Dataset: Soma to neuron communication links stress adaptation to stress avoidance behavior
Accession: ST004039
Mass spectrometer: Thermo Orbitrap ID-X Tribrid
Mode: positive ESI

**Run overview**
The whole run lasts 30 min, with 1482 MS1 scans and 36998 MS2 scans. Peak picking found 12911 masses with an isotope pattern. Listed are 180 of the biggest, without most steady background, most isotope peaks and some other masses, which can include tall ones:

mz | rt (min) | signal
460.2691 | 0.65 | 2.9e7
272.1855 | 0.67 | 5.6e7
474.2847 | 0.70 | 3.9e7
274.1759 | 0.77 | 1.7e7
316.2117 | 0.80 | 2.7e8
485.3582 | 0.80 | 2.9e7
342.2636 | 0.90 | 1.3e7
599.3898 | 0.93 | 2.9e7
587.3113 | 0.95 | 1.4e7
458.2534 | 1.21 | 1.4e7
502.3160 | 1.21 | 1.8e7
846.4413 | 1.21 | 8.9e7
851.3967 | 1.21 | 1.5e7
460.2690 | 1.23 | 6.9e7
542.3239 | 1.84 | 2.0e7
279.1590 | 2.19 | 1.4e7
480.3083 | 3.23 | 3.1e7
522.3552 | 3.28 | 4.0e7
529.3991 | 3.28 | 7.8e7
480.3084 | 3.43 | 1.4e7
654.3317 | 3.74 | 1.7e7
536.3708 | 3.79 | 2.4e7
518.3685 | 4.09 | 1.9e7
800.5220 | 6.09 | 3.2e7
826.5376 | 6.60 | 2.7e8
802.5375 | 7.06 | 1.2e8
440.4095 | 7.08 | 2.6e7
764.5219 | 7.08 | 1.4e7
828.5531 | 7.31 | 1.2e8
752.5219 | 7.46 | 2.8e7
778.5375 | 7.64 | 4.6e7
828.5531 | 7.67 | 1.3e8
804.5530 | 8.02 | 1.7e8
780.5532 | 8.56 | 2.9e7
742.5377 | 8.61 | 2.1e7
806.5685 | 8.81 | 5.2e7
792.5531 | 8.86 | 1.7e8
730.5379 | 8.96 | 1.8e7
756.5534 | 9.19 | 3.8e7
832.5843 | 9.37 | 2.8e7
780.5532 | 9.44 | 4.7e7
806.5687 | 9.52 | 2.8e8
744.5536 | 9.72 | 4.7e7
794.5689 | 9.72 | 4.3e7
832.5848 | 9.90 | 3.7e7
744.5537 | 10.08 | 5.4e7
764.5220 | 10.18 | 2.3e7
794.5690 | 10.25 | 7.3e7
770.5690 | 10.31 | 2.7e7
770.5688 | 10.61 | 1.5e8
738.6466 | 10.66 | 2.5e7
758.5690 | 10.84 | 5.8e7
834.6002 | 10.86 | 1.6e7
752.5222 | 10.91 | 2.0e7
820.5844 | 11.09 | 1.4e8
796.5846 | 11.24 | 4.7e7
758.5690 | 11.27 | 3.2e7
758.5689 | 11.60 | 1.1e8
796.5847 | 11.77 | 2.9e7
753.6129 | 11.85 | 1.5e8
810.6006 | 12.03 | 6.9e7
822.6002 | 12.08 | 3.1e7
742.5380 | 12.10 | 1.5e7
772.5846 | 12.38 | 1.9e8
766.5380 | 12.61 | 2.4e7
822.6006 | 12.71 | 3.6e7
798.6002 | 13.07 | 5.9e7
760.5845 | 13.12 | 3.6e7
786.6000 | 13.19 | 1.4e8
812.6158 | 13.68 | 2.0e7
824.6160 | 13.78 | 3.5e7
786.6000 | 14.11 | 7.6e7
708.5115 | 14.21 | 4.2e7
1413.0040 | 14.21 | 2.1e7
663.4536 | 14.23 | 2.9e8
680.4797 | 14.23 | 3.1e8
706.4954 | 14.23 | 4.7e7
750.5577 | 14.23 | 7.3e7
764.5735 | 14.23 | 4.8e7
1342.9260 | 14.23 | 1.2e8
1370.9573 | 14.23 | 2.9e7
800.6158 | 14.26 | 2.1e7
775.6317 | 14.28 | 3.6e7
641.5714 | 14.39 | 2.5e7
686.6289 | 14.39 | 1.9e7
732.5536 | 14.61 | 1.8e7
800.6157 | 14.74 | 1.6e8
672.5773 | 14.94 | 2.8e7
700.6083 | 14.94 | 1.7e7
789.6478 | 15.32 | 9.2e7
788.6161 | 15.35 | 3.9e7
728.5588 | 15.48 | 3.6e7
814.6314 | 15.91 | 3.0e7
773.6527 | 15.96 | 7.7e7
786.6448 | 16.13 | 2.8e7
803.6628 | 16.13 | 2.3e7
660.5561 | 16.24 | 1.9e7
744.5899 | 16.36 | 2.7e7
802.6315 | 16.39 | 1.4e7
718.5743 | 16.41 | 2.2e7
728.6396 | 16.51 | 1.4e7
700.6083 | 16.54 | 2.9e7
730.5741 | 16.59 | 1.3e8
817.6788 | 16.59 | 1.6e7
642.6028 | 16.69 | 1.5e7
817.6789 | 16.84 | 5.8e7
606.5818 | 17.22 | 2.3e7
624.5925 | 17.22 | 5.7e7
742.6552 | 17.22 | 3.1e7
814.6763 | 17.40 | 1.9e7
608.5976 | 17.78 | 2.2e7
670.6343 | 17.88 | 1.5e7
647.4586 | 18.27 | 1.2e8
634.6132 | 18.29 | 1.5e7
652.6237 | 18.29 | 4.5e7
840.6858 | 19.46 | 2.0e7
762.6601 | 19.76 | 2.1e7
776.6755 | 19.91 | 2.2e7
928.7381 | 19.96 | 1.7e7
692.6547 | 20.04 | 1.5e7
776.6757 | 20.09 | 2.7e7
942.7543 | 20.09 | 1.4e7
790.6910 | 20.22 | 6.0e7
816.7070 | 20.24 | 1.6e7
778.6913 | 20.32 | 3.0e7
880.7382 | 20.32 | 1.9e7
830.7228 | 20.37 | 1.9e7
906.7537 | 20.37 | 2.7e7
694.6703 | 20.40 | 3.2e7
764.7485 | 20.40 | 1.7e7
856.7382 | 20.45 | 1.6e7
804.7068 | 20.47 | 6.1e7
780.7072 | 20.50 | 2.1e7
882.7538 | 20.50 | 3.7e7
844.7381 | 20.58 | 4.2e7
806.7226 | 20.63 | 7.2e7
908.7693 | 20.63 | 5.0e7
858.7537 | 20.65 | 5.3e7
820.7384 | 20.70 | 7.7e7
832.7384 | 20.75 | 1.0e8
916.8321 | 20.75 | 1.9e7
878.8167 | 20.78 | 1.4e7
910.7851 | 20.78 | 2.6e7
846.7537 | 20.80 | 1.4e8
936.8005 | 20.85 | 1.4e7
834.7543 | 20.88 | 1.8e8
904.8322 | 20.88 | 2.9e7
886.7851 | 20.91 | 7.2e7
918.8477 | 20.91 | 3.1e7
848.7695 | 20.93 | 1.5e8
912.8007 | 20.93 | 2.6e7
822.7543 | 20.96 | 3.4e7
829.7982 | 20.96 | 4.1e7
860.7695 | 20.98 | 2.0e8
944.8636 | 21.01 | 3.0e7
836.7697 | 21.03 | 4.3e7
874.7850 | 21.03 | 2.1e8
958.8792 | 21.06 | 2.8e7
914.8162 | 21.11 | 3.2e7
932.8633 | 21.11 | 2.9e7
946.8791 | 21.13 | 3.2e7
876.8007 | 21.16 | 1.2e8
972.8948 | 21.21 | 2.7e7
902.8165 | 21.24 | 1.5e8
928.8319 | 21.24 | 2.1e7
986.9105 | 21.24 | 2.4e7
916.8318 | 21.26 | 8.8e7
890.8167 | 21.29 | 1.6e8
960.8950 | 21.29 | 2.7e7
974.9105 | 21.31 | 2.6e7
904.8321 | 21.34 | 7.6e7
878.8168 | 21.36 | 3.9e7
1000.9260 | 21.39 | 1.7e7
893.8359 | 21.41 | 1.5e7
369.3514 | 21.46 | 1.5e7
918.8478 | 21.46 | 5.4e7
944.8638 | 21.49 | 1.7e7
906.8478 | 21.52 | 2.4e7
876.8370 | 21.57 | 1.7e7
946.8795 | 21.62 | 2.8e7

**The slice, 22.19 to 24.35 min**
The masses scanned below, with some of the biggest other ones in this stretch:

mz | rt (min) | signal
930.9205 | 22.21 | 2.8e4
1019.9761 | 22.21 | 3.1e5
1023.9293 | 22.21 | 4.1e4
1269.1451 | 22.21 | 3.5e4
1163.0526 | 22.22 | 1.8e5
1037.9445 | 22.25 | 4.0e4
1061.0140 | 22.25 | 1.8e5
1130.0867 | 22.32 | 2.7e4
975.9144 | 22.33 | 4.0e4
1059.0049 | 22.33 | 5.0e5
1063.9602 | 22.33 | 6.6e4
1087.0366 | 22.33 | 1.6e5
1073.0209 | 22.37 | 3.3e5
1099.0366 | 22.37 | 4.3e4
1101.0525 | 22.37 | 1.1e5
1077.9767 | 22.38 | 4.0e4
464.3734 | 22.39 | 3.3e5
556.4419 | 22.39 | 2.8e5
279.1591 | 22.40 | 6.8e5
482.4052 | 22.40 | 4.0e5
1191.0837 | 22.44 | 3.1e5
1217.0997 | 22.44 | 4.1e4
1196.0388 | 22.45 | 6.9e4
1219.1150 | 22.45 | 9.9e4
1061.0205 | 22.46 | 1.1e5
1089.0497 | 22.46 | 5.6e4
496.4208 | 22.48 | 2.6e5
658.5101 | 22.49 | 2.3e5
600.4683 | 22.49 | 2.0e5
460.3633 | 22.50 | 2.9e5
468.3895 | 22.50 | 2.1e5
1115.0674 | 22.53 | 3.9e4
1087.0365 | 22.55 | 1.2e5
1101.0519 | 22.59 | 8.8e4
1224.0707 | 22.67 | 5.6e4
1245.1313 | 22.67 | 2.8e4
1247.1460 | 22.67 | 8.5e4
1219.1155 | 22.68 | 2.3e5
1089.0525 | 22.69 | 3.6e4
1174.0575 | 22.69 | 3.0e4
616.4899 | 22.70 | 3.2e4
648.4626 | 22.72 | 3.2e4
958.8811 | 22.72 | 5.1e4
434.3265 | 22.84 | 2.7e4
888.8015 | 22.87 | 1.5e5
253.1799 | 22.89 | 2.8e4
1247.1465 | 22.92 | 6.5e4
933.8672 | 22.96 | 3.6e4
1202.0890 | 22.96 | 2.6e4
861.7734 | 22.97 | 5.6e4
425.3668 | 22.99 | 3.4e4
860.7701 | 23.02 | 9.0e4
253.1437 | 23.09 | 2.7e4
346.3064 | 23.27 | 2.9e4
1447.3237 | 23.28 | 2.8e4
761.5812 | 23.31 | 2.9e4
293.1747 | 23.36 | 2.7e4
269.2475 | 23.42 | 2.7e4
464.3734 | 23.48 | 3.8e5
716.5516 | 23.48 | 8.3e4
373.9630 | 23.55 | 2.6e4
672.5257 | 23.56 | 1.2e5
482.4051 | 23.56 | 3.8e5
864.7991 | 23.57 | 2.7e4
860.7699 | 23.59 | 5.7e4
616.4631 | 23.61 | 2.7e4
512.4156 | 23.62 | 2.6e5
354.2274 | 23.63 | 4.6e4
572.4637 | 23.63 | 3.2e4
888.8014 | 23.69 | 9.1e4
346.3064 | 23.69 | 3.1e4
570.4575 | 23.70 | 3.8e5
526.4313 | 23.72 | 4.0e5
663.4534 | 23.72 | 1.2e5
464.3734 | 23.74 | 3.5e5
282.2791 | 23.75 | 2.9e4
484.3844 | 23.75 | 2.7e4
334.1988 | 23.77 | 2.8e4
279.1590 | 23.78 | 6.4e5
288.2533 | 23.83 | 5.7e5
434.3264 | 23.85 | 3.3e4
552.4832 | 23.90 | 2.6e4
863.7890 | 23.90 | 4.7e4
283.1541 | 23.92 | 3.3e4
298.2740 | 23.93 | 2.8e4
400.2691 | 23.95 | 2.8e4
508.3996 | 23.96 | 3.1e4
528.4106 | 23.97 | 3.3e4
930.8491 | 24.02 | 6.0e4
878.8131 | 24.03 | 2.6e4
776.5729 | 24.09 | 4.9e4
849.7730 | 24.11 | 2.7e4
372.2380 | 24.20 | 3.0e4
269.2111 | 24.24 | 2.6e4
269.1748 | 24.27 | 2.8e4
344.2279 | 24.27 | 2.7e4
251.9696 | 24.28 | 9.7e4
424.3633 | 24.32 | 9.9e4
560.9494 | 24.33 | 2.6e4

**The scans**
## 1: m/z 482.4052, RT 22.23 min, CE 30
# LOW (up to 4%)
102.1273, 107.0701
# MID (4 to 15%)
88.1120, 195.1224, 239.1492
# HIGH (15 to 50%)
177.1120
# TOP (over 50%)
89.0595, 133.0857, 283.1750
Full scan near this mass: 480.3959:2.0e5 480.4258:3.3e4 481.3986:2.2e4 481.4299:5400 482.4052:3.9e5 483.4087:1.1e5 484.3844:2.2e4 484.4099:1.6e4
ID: C25H56NO7+; most likely C25H52O7 as [M+NH4]+. No structure assigned. Class: Organooxygen compounds.
Chance of each structure for C25H52O7 [M+NH4]+: CCCCCCCCCCCCCOCCOCCOCCOCCOCCOCCO, p=28%; CCCCCCCCCCCC(C)OCCOCCOCCOCCOCCOCCO (in silico), p=6%; none of these, p=66%

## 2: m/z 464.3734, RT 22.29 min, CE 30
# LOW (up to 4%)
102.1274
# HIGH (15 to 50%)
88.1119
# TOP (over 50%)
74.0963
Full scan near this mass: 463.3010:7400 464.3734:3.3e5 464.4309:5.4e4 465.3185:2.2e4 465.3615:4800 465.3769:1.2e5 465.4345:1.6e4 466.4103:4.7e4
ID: Tentative composition C28H50NO4+.

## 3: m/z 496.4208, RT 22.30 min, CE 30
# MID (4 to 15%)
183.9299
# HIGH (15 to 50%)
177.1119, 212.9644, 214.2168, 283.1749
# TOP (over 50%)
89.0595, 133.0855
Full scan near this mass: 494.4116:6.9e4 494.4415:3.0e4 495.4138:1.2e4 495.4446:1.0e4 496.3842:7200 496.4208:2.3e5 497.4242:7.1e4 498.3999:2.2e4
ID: C26H58NO7+; most likely C26H54O7 as [M+NH4]+. No structure assigned.

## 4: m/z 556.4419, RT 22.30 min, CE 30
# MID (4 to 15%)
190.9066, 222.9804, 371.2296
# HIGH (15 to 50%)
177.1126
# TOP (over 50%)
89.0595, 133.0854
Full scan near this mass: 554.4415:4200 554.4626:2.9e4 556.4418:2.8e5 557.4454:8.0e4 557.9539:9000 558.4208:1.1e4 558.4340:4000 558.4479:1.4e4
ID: Likely Octaethylene glycol monododecyl ether, CCCCCCCCCCCCOCCOCCOCCOCCOCCOCCOCCOCCO or a close isomer (C28H58O9, [M+NH4]+). Class: Organooxygen compounds.

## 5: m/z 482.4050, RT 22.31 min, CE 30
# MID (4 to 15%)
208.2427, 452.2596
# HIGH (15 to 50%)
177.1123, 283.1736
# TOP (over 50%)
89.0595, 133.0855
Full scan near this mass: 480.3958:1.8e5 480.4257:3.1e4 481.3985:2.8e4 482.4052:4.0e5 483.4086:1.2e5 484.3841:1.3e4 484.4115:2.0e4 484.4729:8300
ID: C25H56NO7+; most likely C25H52O7 as [M+NH4]+. No structure assigned. Class: Organooxygen compounds.
Chance of each structure for C25H52O7 [M+NH4]+: CCCCCCCCCCCCCOCCOCCOCCOCCOCCOCCO, p=28%; CCCCCCCCCCCC(C)OCCOCCOCCOCCOCCOCCO (in silico), p=6%; none of these, p=66%

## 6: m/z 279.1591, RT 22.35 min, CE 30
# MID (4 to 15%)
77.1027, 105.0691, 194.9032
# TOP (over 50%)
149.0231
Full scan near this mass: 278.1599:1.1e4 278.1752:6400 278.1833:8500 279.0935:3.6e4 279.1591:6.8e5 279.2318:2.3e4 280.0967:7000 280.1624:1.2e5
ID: Ion formula C16H23O4+; adduct and structure open. Class: Benzene and substituted derivatives.
Chance of each structure for C16H22O4 [M+H]+: Diisobutyl phthalate, CC(C)COC(=O)c1ccccc1C(=O)OCC(C)C, p=26%; Dibutyl phthalate, CCCCOC(=O)c1ccccc1C(=O)OCCCC, p=5%; none of these, p=69%

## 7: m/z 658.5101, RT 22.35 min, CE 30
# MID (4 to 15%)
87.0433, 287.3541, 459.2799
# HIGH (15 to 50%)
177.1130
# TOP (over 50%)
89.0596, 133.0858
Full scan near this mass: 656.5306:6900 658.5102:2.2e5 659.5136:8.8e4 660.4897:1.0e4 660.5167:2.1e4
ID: C33H72NO11+; most likely C33H68O11 as [M+NH4]+. No structure assigned. Class: Organooxygen compounds.
Chance of each structure for C33H68O11 [M+NH4]+: C13-Alcohol-10-ethoxylate, CCCCCCCCCCCCCOCCOCCOCCOCCOCCOCCOCCOCCOCCOCCO, p=23%; CCCCCCCCCCCC(C)OCCOCCOCCOCCOCCOCCOCCOCCOCCOCCO, p=20%; CC(C)CCCCCCCCCCOCCOCCOCCOCCOCCOCCOCCOCCOCCOCCO, p=5%; none of these, p=52%

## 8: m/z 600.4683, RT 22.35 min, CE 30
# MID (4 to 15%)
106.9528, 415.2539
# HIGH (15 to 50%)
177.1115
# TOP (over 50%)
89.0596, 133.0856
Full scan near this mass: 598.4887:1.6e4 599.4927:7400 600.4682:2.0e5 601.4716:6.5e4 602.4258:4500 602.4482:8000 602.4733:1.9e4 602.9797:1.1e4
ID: Likely Polidocanol, CCCCCCCCCCCCOCCOCCOCCOCCOCCOCCOCCOCCOCCO or a close isomer (C30H62O10, [M+NH4]+). Class: Organooxygen compounds.

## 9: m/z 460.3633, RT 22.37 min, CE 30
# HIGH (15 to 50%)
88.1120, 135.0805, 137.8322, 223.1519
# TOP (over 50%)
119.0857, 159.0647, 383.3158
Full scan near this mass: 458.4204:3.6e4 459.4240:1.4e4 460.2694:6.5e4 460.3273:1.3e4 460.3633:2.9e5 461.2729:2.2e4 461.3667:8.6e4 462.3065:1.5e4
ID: Ion formula C25H50NO6+; adduct and structure open. Class: Glycerolipids.

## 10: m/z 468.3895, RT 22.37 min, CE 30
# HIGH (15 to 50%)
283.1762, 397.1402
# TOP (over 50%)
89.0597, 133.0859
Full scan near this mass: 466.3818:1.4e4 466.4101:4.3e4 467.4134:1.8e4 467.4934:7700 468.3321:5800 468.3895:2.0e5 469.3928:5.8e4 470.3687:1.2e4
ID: Tentative composition C24H54NO7+. This scan alone may not settle the call.
Chance of each structure for C24H50O7 [M+NH4]+: Hexaethylene glycol monododecyl ether, CCCCCCCCCCCCOCCOCCOCCOCCOCCOCCO, p=19%; none of these, p=81%

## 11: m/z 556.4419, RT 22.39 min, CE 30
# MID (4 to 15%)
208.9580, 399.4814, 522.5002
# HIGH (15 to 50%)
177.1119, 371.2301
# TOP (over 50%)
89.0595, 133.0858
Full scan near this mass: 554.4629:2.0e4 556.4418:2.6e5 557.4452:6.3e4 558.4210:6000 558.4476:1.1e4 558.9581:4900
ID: Likely Octaethylene glycol monododecyl ether, CCCCCCCCCCCCOCCOCCOCCOCCOCCOCCOCCOCCO or a close isomer (C28H58O9, [M+NH4]+). Class: Organooxygen compounds.

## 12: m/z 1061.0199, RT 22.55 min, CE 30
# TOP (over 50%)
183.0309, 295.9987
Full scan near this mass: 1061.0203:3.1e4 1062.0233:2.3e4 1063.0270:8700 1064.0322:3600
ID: Tentative composition C68H134NO6+. This scan alone may not settle the call. Much of the strong signal is not assigned to this ion.

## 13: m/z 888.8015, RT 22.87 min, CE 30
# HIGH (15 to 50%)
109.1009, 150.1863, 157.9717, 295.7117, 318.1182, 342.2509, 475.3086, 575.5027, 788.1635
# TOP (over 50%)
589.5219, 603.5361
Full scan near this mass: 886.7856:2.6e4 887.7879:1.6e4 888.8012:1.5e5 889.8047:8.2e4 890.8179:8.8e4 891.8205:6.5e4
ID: Ion formula C56H106NO6+; adduct and structure open.

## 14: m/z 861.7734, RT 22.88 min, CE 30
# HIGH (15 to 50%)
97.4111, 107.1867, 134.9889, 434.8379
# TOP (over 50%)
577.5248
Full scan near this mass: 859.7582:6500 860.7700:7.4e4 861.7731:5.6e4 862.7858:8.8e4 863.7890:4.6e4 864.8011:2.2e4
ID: Tentative composition C54H102NO6+. What was isolated is the M+1 isotope of that ion.

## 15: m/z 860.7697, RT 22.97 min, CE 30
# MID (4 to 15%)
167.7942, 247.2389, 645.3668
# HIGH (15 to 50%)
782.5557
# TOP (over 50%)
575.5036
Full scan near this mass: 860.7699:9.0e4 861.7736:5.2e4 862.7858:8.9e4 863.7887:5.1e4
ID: Level 3: TG 51:3 | C54H98O6 | [M+NH4]+.

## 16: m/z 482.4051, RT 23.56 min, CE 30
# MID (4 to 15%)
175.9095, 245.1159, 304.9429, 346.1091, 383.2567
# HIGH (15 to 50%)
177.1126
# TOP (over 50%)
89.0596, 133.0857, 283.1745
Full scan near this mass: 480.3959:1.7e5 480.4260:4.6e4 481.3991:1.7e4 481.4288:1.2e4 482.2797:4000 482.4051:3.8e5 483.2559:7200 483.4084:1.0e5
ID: C25H56NO7+; most likely C25H52O7 as [M+NH4]+. No structure assigned. Class: Organooxygen compounds.
Chance of each structure for C25H52O7 [M+NH4]+: CCCCCCCCCCCCCOCCOCCOCCOCCOCCOCCO, p=28%; CCCCCCCCCCCC(C)OCCOCCOCCOCCOCCOCCO (in silico), p=6%; none of these, p=66%

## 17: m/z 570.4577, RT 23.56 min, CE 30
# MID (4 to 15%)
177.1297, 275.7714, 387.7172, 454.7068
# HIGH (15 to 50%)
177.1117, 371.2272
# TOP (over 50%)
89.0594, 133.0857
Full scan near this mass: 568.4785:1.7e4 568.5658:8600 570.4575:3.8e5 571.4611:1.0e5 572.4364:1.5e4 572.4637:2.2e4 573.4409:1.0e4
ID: C29H64NO9+; most likely C29H60O9 as [M+NH4]+. No structure assigned. Class: Organooxygen compounds.
Chance of each structure for C29H60O9 [M+NH4]+: CCCCCCCCCCCC(C)OCCOCCOCCOCCOCCOCCOCCOCCO, p=26%; CCCCCCCCCCCCCOCCOCCOCCOCCOCCOCCOCCOCCO, p=14%; CCCCCCCCCCC(CC)OCCOCCOCCOCCOCCOCCOCCOCCO (in silico), p=4%; CCCCCCC(CCCCCC)OCCOCCOCCOCCOCCOCCOCCOCCO (in silico), p=3%; none of these, p=53%

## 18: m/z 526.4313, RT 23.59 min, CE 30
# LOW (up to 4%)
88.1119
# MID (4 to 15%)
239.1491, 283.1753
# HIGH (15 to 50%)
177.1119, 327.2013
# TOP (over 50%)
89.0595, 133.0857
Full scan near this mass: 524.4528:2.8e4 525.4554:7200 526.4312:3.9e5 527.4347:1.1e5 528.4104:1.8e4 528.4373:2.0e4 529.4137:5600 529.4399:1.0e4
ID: C27H60NO8+; most likely C27H56O8 as [M+NH4]+. No structure assigned. Class: Organooxygen compounds.
Chance of each structure for C27H56O8 [M+NH4]+: CCCCCCCCCCCCCOCCOCCOCCOCCOCCOCCOCCO, p=19%; CCCCCCCCCCCC(C)OCCOCCOCCOCCOCCOCCOCCO (in silico), p=10%; none of these, p=71%

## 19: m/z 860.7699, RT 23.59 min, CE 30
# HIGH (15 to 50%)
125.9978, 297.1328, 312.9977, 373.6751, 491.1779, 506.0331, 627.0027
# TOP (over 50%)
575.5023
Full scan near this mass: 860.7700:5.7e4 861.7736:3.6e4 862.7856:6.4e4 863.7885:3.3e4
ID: triacylglycerol; TG 51:3; C54H98O6; [M+NH4]+.

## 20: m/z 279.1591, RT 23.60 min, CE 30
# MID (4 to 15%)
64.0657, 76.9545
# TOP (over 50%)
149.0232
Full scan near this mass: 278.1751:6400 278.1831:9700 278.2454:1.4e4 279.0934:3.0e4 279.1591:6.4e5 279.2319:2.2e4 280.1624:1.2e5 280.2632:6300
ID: Ion formula C16H23O4+; adduct and structure open. Class: Benzene and substituted derivatives.
Chance of each structure for C16H22O4 [M+H]+: Dibutyl phthalate, CCCCOC(=O)c1ccccc1C(=O)OCCCC, p=26%; Diisobutyl phthalate, CC(C)COC(=O)c1ccccc1C(=O)OCC(C)C, p=6%; Octyl hydrogen phthalate, CCCCCCCCOC(=O)c1ccccc1C(=O)O, p=5%; none of these, p=63%

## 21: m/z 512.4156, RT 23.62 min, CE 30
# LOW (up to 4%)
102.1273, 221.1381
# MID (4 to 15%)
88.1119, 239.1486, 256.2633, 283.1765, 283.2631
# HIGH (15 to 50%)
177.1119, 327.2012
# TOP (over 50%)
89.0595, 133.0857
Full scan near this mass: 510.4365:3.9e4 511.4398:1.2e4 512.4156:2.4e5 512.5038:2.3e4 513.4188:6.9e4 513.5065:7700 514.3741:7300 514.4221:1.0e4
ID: C26H58NO8+; most likely C26H54O8 as [M+NH4]+. No structure assigned. Class: Organooxygen compounds.

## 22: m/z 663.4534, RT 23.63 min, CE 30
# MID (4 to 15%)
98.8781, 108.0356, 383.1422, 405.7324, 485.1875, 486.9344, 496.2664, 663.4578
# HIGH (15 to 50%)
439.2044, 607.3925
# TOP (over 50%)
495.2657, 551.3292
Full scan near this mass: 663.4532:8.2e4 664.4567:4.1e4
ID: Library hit: Tris(2,4-di-tert-butylphenyl)phosphate; C42H63O4P; [M+H]+; CC(C)(C)c1ccc(OP(=O)(Oc2ccc(C(C)(C)C)cc2C(C)(C)C)Oc2ccc(C(C)(C)C)cc2C(C)(C)C)c(C(C)(C)C)c1. Belongs to Organic acids and derivatives / Organic phosphoric acids and derivatives.

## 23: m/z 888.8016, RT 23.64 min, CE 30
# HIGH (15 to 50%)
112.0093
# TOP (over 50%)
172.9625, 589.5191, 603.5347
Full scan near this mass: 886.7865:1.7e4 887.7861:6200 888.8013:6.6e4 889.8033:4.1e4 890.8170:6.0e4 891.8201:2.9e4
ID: C56H106NO6+; most likely C56H102O6 as [M+NH4]+. No structure assigned. Class: Glycerolipids.

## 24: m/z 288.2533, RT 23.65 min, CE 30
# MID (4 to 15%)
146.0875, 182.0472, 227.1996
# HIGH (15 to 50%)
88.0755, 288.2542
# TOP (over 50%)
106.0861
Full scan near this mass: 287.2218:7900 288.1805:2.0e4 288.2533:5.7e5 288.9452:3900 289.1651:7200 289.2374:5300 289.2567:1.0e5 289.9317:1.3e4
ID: [M+H]+ of C16H33NO3: Lauryl diethanolamide, CCCCCCCCCCCC(=O)N(CCO)CCO, or an isomer much like it. Class: Fatty Acyls.
Chance of each structure for C16H33NO3 [M+H]+: Lauryl diethanolamide, CCCCCCCCCCCC(=O)N(CCO)CCO, p=16%; none of these, p=84%

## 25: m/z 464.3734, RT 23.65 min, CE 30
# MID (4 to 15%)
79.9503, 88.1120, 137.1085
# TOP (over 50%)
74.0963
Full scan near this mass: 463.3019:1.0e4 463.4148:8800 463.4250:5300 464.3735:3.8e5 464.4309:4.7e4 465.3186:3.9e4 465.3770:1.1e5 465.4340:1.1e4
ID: Ion formula C28H50NO4+; adduct and structure open.

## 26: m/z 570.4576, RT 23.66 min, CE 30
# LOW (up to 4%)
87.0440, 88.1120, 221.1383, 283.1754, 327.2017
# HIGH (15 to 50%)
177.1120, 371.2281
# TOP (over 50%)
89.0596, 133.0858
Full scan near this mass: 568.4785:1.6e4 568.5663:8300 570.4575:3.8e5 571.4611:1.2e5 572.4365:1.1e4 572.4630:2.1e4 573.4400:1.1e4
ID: C29H64NO9+; most likely C29H60O9 as [M+NH4]+. No structure assigned. Class: Organooxygen compounds.
Chance of each structure for C29H60O9 [M+NH4]+: CCCCCCCCCCCC(C)OCCOCCOCCOCCOCCOCCOCCOCCO, p=26%; CCCCCCCCCCCCCOCCOCCOCCOCCOCCOCCOCCOCCO, p=14%; CCCCCCCCCCC(CC)OCCOCCOCCOCCOCCOCCOCCOCCO (in silico), p=4%; CCCCCCC(CCCCCC)OCCOCCOCCOCCOCCOCCOCCOCCO (in silico), p=3%; none of these, p=53%

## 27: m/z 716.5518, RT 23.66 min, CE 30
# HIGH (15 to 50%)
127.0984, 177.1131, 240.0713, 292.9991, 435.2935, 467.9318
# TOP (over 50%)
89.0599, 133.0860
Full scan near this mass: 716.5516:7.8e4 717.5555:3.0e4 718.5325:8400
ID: Ion formula C36H78NO12+; adduct and structure open. Class: Organooxygen compounds.

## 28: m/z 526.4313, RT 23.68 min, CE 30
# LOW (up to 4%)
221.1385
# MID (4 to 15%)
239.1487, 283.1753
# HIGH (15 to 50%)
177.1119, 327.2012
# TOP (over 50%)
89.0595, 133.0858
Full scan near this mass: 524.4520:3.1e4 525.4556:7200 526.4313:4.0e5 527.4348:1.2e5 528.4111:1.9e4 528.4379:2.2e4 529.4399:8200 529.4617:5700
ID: C27H60NO8+; most likely C27H56O8 as [M+NH4]+. No structure assigned. Class: Organooxygen compounds.
Chance of each structure for C27H56O8 [M+NH4]+: CCCCCCCCCCCCCOCCOCCOCCOCCOCCOCCOCCO, p=19%; CCCCCCCCCCCC(C)OCCOCCOCCOCCOCCOCCOCCO (in silico), p=10%; none of these, p=71%

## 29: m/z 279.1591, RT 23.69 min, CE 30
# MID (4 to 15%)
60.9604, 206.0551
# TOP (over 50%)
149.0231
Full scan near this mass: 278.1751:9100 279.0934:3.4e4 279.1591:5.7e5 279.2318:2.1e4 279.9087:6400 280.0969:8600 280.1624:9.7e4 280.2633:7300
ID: Ion formula C16H23O4+; adduct and structure open. Class: Benzene and substituted derivatives.
Chance of each structure for C16H22O4 [M+H]+: Dibutyl phthalate, CCCCOC(=O)c1ccccc1C(=O)OCCCC, p=26%; Diisobutyl phthalate, CC(C)COC(=O)c1ccccc1C(=O)OCC(C)C, p=6%; Octyl hydrogen phthalate, CCCCCCCCOC(=O)c1ccccc1C(=O)O, p=5%; none of these, p=63%

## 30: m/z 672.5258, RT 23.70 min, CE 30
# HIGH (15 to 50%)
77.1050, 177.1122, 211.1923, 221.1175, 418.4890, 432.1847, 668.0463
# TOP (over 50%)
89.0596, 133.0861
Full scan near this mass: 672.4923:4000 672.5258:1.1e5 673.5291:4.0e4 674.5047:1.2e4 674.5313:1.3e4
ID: Ion formula C34H74NO11+; adduct and structure open. Class: Organooxygen compounds.

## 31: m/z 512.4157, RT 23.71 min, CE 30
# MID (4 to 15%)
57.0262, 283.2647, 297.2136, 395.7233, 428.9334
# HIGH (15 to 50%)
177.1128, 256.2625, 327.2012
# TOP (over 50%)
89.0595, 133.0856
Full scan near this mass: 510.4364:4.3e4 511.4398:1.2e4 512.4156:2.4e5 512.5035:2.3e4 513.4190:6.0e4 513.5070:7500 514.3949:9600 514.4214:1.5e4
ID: C26H58NO8+; most likely C26H54O8 as [M+NH4]+. No structure assigned. Class: Organooxygen compounds.

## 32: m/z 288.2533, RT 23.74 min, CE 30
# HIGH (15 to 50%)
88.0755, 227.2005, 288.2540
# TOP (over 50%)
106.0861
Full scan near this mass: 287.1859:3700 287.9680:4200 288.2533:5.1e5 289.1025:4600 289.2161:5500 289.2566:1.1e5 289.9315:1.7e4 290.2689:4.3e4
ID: [M+H]+ of C16H33NO3: Lauryl diethanolamide, CCCCCCCCCCCC(=O)N(CCO)CCO, or an isomer much like it. Class: Fatty Acyls.
Chance of each structure for C16H33NO3 [M+H]+: Lauryl diethanolamide, CCCCCCCCCCCC(=O)N(CCO)CCO, p=16%; none of these, p=84%

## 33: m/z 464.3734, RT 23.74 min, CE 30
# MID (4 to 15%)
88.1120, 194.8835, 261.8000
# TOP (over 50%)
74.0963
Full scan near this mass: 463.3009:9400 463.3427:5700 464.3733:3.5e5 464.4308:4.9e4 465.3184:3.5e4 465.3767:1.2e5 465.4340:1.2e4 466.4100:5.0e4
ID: Ion formula C28H50NO4+; adduct and structure open.

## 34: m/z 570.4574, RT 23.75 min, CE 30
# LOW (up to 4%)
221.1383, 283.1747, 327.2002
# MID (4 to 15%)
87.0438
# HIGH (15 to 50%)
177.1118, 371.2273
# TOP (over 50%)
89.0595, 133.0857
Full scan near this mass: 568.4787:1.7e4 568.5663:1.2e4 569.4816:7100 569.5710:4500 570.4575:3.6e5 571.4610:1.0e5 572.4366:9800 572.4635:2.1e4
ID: C29H64NO9+; most likely C29H60O9 as [M+NH4]+. No structure assigned. Class: Organooxygen compounds.
Chance of each structure for C29H60O9 [M+NH4]+: CCCCCCCCCCCC(C)OCCOCCOCCOCCOCCOCCOCCOCCO, p=26%; CCCCCCCCCCCCCOCCOCCOCCOCCOCCOCCOCCOCCO, p=14%; CCCCCCCCCCC(CC)OCCOCCOCCOCCOCCOCCOCCOCCO (in silico), p=4%; CCCCCCC(CCCCCC)OCCOCCOCCOCCOCCOCCOCCOCCO (in silico), p=3%; none of these, p=53%

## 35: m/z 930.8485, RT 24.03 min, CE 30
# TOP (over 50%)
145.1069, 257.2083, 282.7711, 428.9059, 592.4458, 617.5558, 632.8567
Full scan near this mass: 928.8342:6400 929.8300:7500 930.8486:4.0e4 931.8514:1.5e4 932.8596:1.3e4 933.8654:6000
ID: Tentative composition C59H112NO6+. Much of the strong signal is not assigned to this ion.

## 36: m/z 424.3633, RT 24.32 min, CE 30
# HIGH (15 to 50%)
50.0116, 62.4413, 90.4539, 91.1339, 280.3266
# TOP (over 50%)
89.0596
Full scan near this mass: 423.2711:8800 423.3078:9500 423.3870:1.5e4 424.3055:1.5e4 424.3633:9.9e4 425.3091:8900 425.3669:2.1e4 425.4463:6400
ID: Tentative composition C22H50NO6+. This scan alone may not settle the call. Much of the strong signal is not assigned to this ion.

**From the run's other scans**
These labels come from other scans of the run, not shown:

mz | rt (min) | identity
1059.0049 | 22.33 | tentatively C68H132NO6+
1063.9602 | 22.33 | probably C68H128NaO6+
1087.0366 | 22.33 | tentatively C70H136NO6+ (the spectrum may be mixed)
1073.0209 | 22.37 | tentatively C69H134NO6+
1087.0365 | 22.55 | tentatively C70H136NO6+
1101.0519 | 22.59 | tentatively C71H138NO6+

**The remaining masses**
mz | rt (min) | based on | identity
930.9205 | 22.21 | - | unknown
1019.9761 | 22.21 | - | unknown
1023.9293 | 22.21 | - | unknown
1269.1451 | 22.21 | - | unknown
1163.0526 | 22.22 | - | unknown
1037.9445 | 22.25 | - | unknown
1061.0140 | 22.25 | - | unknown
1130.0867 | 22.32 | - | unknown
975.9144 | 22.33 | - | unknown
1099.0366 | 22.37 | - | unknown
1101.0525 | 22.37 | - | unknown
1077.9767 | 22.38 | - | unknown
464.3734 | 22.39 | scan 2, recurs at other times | tentatively C28H50NO4+ (perhaps background, or a peak's tail)
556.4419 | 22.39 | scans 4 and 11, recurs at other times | likely Octaethylene glycol monododecyl ether or an isomer, C28H58O9 [M+NH4]+, usually a lab contaminant (perhaps background, or a peak's tail)
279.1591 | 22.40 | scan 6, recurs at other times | C16H23O4+ (perhaps background, or a peak's tail)
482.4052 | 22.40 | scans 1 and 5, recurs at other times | probably C25H52O7 [M+NH4]+ (perhaps background, or a peak's tail)
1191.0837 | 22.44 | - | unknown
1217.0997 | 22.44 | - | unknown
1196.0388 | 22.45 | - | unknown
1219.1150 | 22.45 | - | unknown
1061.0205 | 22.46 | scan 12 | tentatively C68H134NO6+ (the spectrum may be mixed)
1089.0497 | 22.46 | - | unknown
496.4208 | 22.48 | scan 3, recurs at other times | probably C26H54O7 [M+NH4]+ (perhaps background, or a peak's tail)
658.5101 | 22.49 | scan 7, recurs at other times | probably C33H68O11 [M+NH4]+ (perhaps background, or a peak's tail)
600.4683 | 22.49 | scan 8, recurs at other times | likely Polidocanol or an isomer, C30H62O10 [M+NH4]+, usually a lab contaminant (perhaps background, or a peak's tail)
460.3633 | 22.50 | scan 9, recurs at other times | C25H50NO6+ (perhaps background, or a peak's tail)
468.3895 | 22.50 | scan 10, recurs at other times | tentatively C24H54NO7+ (perhaps background, or a peak's tail)
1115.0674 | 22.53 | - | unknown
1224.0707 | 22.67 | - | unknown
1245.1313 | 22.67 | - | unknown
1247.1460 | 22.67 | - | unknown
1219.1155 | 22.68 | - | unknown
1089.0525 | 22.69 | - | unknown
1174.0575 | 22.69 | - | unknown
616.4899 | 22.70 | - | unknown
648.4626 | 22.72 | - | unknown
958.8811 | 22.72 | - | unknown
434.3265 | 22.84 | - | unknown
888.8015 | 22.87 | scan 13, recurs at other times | probably C56H106NO6+ (perhaps background, or a peak's tail)
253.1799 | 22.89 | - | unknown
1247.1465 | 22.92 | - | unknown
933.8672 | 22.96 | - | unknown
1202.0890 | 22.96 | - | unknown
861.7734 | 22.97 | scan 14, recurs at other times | perhaps an isotope peak of C54H102NO6+ (perhaps background, or a peak's tail)
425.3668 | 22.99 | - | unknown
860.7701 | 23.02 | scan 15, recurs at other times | TG 51:3, C54H98O6 [M+NH4]+ (perhaps background, or a peak's tail)
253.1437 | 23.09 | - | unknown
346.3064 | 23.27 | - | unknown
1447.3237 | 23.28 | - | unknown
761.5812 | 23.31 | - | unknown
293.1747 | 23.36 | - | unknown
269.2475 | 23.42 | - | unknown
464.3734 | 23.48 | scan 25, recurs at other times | C28H50NO4+ (perhaps background, or a peak's tail)
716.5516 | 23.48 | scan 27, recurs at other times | C36H78NO12+ (perhaps background, or a peak's tail)
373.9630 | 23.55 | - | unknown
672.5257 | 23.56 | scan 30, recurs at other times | C34H74NO11+ (perhaps background, or a peak's tail)
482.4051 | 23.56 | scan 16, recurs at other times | probably C25H52O7 [M+NH4]+ (perhaps background, or a peak's tail)
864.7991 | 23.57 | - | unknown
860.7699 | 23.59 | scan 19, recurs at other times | TG 51:3, C54H98O6 [M+NH4]+ (perhaps background, or a peak's tail)
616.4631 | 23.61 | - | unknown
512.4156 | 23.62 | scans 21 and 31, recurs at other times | probably C26H54O8 [M+NH4]+ (perhaps background, or a peak's tail)
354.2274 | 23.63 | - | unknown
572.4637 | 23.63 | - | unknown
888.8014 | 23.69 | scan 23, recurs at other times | probably C56H102O6 [M+NH4]+ (perhaps background, or a peak's tail)
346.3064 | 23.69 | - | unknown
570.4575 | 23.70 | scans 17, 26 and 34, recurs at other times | probably C29H60O9 [M+NH4]+ (perhaps background, or a peak's tail)
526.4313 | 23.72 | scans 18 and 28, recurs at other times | probably C27H56O8 [M+NH4]+ (perhaps background, or a peak's tail)
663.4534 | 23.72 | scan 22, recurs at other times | putatively Tris(2,4-di-tert-butylphenyl)phosphate, C42H63O4P [M+H]+, usually a lab contaminant (perhaps background, or a peak's tail)
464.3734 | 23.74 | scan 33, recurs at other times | C28H50NO4+ (perhaps background, or a peak's tail)
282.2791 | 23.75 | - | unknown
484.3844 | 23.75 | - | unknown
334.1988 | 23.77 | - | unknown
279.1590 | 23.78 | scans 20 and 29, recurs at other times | C16H23O4+ (perhaps background, or a peak's tail)
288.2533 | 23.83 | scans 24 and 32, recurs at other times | Lauryl diethanolamide or an isomer, C16H33NO3 [M+H]+, usually a lab contaminant (perhaps background, or a peak's tail)
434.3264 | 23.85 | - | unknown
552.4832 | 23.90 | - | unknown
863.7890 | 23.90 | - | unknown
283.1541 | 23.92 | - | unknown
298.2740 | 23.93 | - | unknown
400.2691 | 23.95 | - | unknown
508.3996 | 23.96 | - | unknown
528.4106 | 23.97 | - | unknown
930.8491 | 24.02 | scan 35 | tentatively C59H112NO6+ (the spectrum may be mixed)
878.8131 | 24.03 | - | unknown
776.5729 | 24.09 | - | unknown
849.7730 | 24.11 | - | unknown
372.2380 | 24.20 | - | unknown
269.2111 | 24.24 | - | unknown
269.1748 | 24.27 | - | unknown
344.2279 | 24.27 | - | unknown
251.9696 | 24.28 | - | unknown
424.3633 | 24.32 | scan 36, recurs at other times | tentatively C22H50NO6+ (the spectrum may be mixed) (perhaps background, or a peak's tail)
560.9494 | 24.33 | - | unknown